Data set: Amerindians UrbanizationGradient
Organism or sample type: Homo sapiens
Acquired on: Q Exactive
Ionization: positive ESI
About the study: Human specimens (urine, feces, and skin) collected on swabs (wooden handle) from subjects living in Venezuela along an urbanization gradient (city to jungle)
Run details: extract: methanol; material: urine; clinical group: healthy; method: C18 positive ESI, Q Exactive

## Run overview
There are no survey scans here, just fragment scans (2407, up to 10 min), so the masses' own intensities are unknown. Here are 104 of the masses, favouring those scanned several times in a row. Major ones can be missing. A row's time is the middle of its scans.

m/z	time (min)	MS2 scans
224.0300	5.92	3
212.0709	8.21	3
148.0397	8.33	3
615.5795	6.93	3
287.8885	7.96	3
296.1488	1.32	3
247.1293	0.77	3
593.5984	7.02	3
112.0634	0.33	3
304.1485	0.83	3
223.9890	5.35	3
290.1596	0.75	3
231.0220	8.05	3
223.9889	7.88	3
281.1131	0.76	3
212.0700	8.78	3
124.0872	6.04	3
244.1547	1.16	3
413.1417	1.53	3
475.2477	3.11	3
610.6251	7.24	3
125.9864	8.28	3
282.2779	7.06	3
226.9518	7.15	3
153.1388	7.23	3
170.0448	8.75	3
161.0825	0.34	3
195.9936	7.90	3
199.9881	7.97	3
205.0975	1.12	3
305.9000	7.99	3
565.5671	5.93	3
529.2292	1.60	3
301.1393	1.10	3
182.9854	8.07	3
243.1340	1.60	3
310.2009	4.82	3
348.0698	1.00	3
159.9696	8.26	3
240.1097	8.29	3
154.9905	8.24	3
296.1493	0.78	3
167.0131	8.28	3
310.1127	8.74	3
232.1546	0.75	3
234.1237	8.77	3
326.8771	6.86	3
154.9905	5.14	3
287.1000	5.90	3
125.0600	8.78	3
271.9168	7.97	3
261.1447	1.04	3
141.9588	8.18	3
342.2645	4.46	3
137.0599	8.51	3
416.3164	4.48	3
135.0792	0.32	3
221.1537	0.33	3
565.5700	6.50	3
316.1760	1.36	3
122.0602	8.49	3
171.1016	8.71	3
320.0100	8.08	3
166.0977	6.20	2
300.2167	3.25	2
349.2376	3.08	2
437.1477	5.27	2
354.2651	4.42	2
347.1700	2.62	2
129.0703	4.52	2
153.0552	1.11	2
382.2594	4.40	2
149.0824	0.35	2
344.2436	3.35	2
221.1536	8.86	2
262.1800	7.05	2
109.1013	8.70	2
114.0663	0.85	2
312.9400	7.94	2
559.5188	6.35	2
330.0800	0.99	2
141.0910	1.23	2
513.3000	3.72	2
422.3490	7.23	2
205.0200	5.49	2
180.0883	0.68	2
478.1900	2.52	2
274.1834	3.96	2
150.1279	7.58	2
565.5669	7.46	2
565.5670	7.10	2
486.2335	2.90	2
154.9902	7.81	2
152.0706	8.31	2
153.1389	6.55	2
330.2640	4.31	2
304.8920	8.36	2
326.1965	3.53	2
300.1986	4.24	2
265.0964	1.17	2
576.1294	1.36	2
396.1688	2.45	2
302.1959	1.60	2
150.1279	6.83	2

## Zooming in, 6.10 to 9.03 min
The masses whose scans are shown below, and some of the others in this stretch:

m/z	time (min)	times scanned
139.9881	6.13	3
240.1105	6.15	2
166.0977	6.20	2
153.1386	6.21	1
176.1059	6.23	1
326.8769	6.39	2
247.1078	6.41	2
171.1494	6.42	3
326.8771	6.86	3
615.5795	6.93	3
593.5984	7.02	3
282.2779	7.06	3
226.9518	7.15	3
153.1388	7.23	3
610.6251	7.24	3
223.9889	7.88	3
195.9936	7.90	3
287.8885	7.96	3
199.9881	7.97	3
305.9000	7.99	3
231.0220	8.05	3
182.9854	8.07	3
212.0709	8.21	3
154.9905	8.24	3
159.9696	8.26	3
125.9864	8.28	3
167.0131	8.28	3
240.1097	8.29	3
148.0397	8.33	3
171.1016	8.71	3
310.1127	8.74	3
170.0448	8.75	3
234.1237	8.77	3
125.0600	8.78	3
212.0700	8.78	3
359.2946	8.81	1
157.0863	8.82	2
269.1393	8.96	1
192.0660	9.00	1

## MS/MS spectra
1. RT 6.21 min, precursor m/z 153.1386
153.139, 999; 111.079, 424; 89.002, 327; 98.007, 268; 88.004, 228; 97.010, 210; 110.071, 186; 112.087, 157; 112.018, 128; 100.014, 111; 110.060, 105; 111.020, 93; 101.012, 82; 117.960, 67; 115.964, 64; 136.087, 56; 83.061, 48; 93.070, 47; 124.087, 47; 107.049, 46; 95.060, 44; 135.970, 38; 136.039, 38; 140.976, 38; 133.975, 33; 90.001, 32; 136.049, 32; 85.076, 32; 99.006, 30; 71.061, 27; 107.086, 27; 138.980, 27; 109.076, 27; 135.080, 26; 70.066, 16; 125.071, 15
The ion is C9H17N2+. This ion alone may not settle the call. Some main peaks are unassigned, so the spectrum may be mixed.

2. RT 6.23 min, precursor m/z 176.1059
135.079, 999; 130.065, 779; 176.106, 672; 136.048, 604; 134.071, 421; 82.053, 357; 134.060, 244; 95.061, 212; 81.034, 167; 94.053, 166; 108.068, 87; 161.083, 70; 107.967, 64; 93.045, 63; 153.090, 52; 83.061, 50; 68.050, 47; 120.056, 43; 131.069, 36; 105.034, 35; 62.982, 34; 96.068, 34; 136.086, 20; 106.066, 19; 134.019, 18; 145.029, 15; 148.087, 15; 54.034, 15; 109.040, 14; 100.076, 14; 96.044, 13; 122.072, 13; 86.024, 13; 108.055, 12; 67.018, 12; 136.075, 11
Tentative composition C9H15NNaO+. This ion alone may not settle the call.

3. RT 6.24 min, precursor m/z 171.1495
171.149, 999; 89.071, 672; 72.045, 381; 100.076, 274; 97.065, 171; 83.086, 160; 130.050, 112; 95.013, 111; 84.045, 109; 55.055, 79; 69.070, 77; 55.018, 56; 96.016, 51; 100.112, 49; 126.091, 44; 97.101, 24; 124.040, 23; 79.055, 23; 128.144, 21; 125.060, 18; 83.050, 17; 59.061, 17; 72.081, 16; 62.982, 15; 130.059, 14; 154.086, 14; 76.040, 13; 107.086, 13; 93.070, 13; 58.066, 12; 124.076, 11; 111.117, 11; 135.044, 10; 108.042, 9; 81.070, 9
Tentatively 3-Cyclohexyl-1,1-dimethylurea, CN(C)C(=O)NC1CCCCC1 or a related isomer (C9H18N2O, [M+H]+). (p = 0.58).
Candidates for C9H18N2O [M+H]+, with the chance of each: 3-Cyclohexyl-1,1-dimethylurea, CN(C)C(=O)NC1CCCCC1: 45%; other: 55%
Peak formulas, by exact mass: 171.149: C9H19N2O+ precursor; 126.091: C7H12NO+; 100.112: C6H14N+; 100.076: C5H10NO+; 97.065: C6H9O+; 89.071: C3H9N2O+; 84.045: C4H6NO+; 83.086: C6H11+; 72.045: C3H6NO+; 69.070: C5H9+; 55.055: C4H7+; 55.018: C3H3O+

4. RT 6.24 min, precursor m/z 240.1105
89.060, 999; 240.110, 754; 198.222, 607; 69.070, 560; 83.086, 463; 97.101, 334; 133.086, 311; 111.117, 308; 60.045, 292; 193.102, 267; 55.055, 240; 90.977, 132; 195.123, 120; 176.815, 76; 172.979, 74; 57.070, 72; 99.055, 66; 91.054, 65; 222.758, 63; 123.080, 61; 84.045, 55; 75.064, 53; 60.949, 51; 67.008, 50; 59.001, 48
The ion is C12H15N3NaO+. This ion alone may not settle the call.

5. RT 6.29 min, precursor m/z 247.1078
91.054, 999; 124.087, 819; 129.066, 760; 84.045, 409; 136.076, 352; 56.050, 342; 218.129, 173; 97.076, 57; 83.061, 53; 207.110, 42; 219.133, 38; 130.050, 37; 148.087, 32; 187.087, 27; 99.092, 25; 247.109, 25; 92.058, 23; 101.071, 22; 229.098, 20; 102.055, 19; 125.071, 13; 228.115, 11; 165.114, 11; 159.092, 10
[M+H]+ of C13H14N2O3, probably Antineoplaston A10, O=C1CCC(NC(=O)Cc2ccccc2)C(=O)N1. (p = 0.79).
Candidates, with the chance of each: Antineoplaston A10, O=C1CCC(NC(=O)Cc2ccccc2)C(=O)N1 as [M+H]+: 79%; Phenylacetylglutamine, NC(=O)CCC(NC(=O)Cc1ccccc1)C(=O)O as [M+H-H2O]+: 14%; other: 7%
Peak formulas, by exact mass: 247.109: C13H15N2O3+ precursor; 136.076: C8H10NO+ from *NC(=O)Cc1ccccc1; 129.066: C5H9N2O2+ from *NC1CCC(=O)NC1=O; 97.076: C5H9N2+; 91.054: C7H7+ benzyl/tropylium; 84.045: C4H6NO+; 83.061: C4H7N2+; 56.050: C3H6N+

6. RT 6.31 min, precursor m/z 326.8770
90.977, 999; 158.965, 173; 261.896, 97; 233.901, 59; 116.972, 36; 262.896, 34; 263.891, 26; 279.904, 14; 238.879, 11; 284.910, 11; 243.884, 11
Likely inorganic or metal-containing ion. (p = 0.80)

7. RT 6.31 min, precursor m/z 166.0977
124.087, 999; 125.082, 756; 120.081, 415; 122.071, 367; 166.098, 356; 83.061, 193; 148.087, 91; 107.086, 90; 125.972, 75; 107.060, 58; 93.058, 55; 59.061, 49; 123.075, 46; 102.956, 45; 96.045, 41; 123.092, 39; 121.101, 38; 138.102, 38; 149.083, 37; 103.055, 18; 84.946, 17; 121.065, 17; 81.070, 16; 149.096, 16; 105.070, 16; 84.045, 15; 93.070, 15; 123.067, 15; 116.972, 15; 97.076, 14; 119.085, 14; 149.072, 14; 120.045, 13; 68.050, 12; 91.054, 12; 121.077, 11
Ion C8H12N3O+, likely [M+H]+ of C8H11N3O; structure open. (p = 0.85).
Candidates for C8H11N3O [M+H]+, with the chance of each: N-[(2-methylpyrimidin-4-yl)methyl]acetamide, CC(=O)NCc1ccnc(C)n1: 5%; CC(=O)Cc1cnc(C)nc1N (in silico): 5%; Cc1ncc(CCC=O)c(N)n1 (in silico): 3%; other: 87%
Peak formulas, by exact mass: 166.098: C8H12N3O+ precursor; 148.087: C8H10N3+; 124.087: C6H10N3+; 122.071: C6H8N3+; 107.060: C6H7N2+; 96.045: C5H6NO+; 83.061: C4H7N2+; 59.061: C2H7N2+

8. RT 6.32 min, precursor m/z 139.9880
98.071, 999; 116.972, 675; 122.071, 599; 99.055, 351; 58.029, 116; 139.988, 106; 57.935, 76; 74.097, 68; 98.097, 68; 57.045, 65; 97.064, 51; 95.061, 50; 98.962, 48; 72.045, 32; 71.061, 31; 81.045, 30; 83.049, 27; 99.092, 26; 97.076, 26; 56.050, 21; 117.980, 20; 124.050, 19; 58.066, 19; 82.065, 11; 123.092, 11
Unknown.

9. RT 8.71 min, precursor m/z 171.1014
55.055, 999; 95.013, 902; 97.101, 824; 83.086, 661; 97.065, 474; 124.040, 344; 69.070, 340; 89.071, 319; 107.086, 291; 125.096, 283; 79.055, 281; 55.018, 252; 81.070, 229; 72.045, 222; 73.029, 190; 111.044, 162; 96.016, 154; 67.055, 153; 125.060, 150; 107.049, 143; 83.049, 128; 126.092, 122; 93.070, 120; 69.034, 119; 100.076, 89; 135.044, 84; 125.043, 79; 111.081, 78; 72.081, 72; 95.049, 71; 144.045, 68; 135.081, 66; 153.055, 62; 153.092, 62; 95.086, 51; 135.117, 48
The ion is C9H15O3+. (p = 1.00).
Peak formulas, by exact mass: 153.092: C9H13O2+; 135.081: C9H11O+; 125.096: C8H13O+; 125.060: C7H9O2+; 111.081: C7H11O+; 111.044: C6H7O2+; 107.086: C8H11+; 107.049: C7H7O+; 97.101: C7H13+; 97.065: C6H9O+; 95.086: C7H11+; 95.049: C6H7O+; 93.070: C7H9+; 83.086: C6H11+; 83.049: C5H7O+; 81.070: C6H9+; 79.055: C6H7+; 73.029: C3H5O2+; 69.070: C5H9+; 69.034: C4H5O+; 67.055: C5H7+; 55.055: C4H7+; 55.018: C3H3O+

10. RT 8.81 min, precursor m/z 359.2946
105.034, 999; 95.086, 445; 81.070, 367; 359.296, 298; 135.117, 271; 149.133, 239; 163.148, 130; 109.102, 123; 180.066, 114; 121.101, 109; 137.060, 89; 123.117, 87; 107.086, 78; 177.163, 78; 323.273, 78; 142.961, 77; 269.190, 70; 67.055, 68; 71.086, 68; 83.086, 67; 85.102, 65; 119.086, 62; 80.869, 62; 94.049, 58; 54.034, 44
The ion is C24H39O2+. (p = 1.00). Likely class: Steroids and steroid derivatives.
Peak formulas, by exact mass: 359.296: C24H39O2+ precursor; 323.273: C24H35+; 177.163: C13H21+; 163.148: C12H19+; 149.133: C11H17+; 137.060: C8H9O2+; 135.117: C10H15+; 123.117: C9H15+; 121.101: C9H13+; 119.086: C9H11+; 109.102: C8H13+; 107.086: C8H11+; 105.034: C7H5O+; 95.086: C7H11+; 85.102: C6H13+; 83.086: C6H11+; 81.070: C6H9+; 71.086: C5H11+; 67.055: C5H7+

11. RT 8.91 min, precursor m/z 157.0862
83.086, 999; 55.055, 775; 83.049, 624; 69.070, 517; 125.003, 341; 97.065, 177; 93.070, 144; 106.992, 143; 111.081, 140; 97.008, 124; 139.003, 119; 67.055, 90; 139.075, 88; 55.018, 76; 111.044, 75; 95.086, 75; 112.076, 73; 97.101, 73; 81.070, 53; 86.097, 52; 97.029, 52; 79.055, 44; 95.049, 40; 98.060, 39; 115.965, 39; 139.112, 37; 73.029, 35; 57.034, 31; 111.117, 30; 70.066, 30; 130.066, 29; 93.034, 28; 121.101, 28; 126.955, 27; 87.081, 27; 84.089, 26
The ion is C8H13O3+. (p = 1.00).
Peak formulas, by exact mass: 139.075: C8H11O2+; 111.081: C7H11O+; 111.044: C6H7O2+; 97.065: C6H9O+; 97.029: C5H5O2+; 95.086: C7H11+; 95.049: C6H7O+; 93.070: C7H9+; 83.086: C6H11+; 83.049: C5H7O+; 81.070: C6H9+; 79.055: C6H7+; 69.070: C5H9+; 67.055: C5H7+; 55.055: C4H7+; 55.018: C3H3O+

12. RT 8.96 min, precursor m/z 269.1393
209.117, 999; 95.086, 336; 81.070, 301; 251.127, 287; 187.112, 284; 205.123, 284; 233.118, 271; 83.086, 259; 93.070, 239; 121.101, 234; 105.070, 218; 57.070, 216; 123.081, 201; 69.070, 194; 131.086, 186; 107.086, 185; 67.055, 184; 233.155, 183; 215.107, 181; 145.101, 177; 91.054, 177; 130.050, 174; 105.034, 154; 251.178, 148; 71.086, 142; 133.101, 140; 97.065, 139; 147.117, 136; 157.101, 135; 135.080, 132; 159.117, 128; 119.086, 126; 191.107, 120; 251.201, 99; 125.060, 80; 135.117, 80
Tentative composition C14H21O5+. (p = 0.53).
Peak formulas, by exact mass: 251.127: C14H19O4+; 233.118: C14H17O3+; 215.107: C14H15O2+; 209.117: C12H17O3+; 205.123: C13H17O2+; 191.107: C12H15O2+; 187.112: C13H15O+; 159.117: C12H15+; 157.101: C12H13+; 147.117: C11H15+; 145.101: C11H13+; 135.117: C10H15+; 135.080: C9H11O+; 133.101: C10H13+; 131.086: C10H11+; 125.060: C7H9O2+; 123.081: C8H11O+; 121.101: C9H13+; 119.086: C9H11+; 107.086: C8H11+; 105.070: C8H9+; 105.034: C7H5O+; 97.065: C6H9O+; 95.086: C7H11+; 93.070: C7H9+; 91.054: C7H7+; 83.086: C6H11+; 81.070: C6H9+; 71.086: C5H11+; 69.070: C5H9+; 67.055: C5H7+; 57.070: C4H9+

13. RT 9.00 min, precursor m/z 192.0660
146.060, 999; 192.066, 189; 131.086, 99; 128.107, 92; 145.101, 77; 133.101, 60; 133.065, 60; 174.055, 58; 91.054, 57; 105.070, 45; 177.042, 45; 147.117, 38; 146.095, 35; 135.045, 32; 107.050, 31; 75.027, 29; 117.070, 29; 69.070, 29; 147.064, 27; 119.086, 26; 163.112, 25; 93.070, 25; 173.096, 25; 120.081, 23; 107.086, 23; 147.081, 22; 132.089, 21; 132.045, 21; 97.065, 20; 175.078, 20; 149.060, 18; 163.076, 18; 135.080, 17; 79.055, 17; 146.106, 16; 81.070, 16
Ion C10H10NO3+, likely [M+H]+ of C10H9NO3; structure open. (p = 0.95).
Candidates for C10H9NO3 [M+H]+, with the chance of each: 5-hydroxyindole-3-acetic acid, O=C(O)Cc1c[nH]c2ccc(O)cc12: 11%; (2-oxo-2,3-dihydro-1H-indol-3-yl)acetic acid, O=C(O)CC1C(O)=Nc2ccccc21: 4%; other: 85%
Peak formulas, by exact mass: 192.066: C10H10NO3+ precursor; 174.055: C10H8NO2+; 146.060: C9H8NO+; 133.065: C9H9O+; 105.070: C8H9+; 91.054: C7H7+

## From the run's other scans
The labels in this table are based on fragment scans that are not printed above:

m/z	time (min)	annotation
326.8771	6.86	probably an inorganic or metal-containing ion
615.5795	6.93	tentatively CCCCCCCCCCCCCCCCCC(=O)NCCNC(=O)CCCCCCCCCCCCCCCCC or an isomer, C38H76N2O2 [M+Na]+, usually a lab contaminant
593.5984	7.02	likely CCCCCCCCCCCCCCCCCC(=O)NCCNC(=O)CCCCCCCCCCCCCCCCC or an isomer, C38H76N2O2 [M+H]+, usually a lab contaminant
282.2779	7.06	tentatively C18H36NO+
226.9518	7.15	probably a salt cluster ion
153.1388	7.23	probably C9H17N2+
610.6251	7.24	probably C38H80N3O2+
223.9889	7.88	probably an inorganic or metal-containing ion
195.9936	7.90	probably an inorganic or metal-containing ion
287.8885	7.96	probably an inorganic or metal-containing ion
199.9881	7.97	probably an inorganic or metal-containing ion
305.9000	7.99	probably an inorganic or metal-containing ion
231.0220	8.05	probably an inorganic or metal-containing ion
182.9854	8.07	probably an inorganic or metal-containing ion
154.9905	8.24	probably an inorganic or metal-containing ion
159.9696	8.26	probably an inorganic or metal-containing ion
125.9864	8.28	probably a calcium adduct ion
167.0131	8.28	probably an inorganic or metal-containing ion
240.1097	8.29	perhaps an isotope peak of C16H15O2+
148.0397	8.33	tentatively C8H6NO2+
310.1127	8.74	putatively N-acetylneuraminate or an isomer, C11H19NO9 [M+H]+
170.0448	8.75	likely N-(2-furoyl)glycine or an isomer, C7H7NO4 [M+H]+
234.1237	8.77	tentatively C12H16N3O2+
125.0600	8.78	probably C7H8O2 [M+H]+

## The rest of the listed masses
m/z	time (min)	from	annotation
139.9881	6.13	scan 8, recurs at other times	unknown (perhaps background, or a peak's tail)
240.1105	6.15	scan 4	probably C12H15N3NaO+
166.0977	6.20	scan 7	probably C8H11N3O [M+H]+
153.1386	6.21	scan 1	probably C9H17N2+ (the spectrum may be mixed)
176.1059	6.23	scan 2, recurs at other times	tentatively C9H15NNaO+ (perhaps background, or a peak's tail)
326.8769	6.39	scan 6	probably an inorganic or metal-containing ion
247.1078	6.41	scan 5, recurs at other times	likely Antineoplaston A10, C13H14N2O3 [M+H]+ (perhaps background, or a peak's tail)
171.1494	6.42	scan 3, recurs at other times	tentatively 3-Cyclohexyl-1,1-dimethylurea or an isomer, C9H18N2O [M+H]+ (perhaps background, or a peak's tail)
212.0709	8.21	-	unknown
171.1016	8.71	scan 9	C9H15O3+
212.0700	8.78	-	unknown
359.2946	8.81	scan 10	C24H39O2+
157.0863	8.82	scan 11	C8H13O3+
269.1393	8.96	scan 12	tentatively C14H21O5+
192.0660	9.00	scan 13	probably C10H9NO3 [M+H]+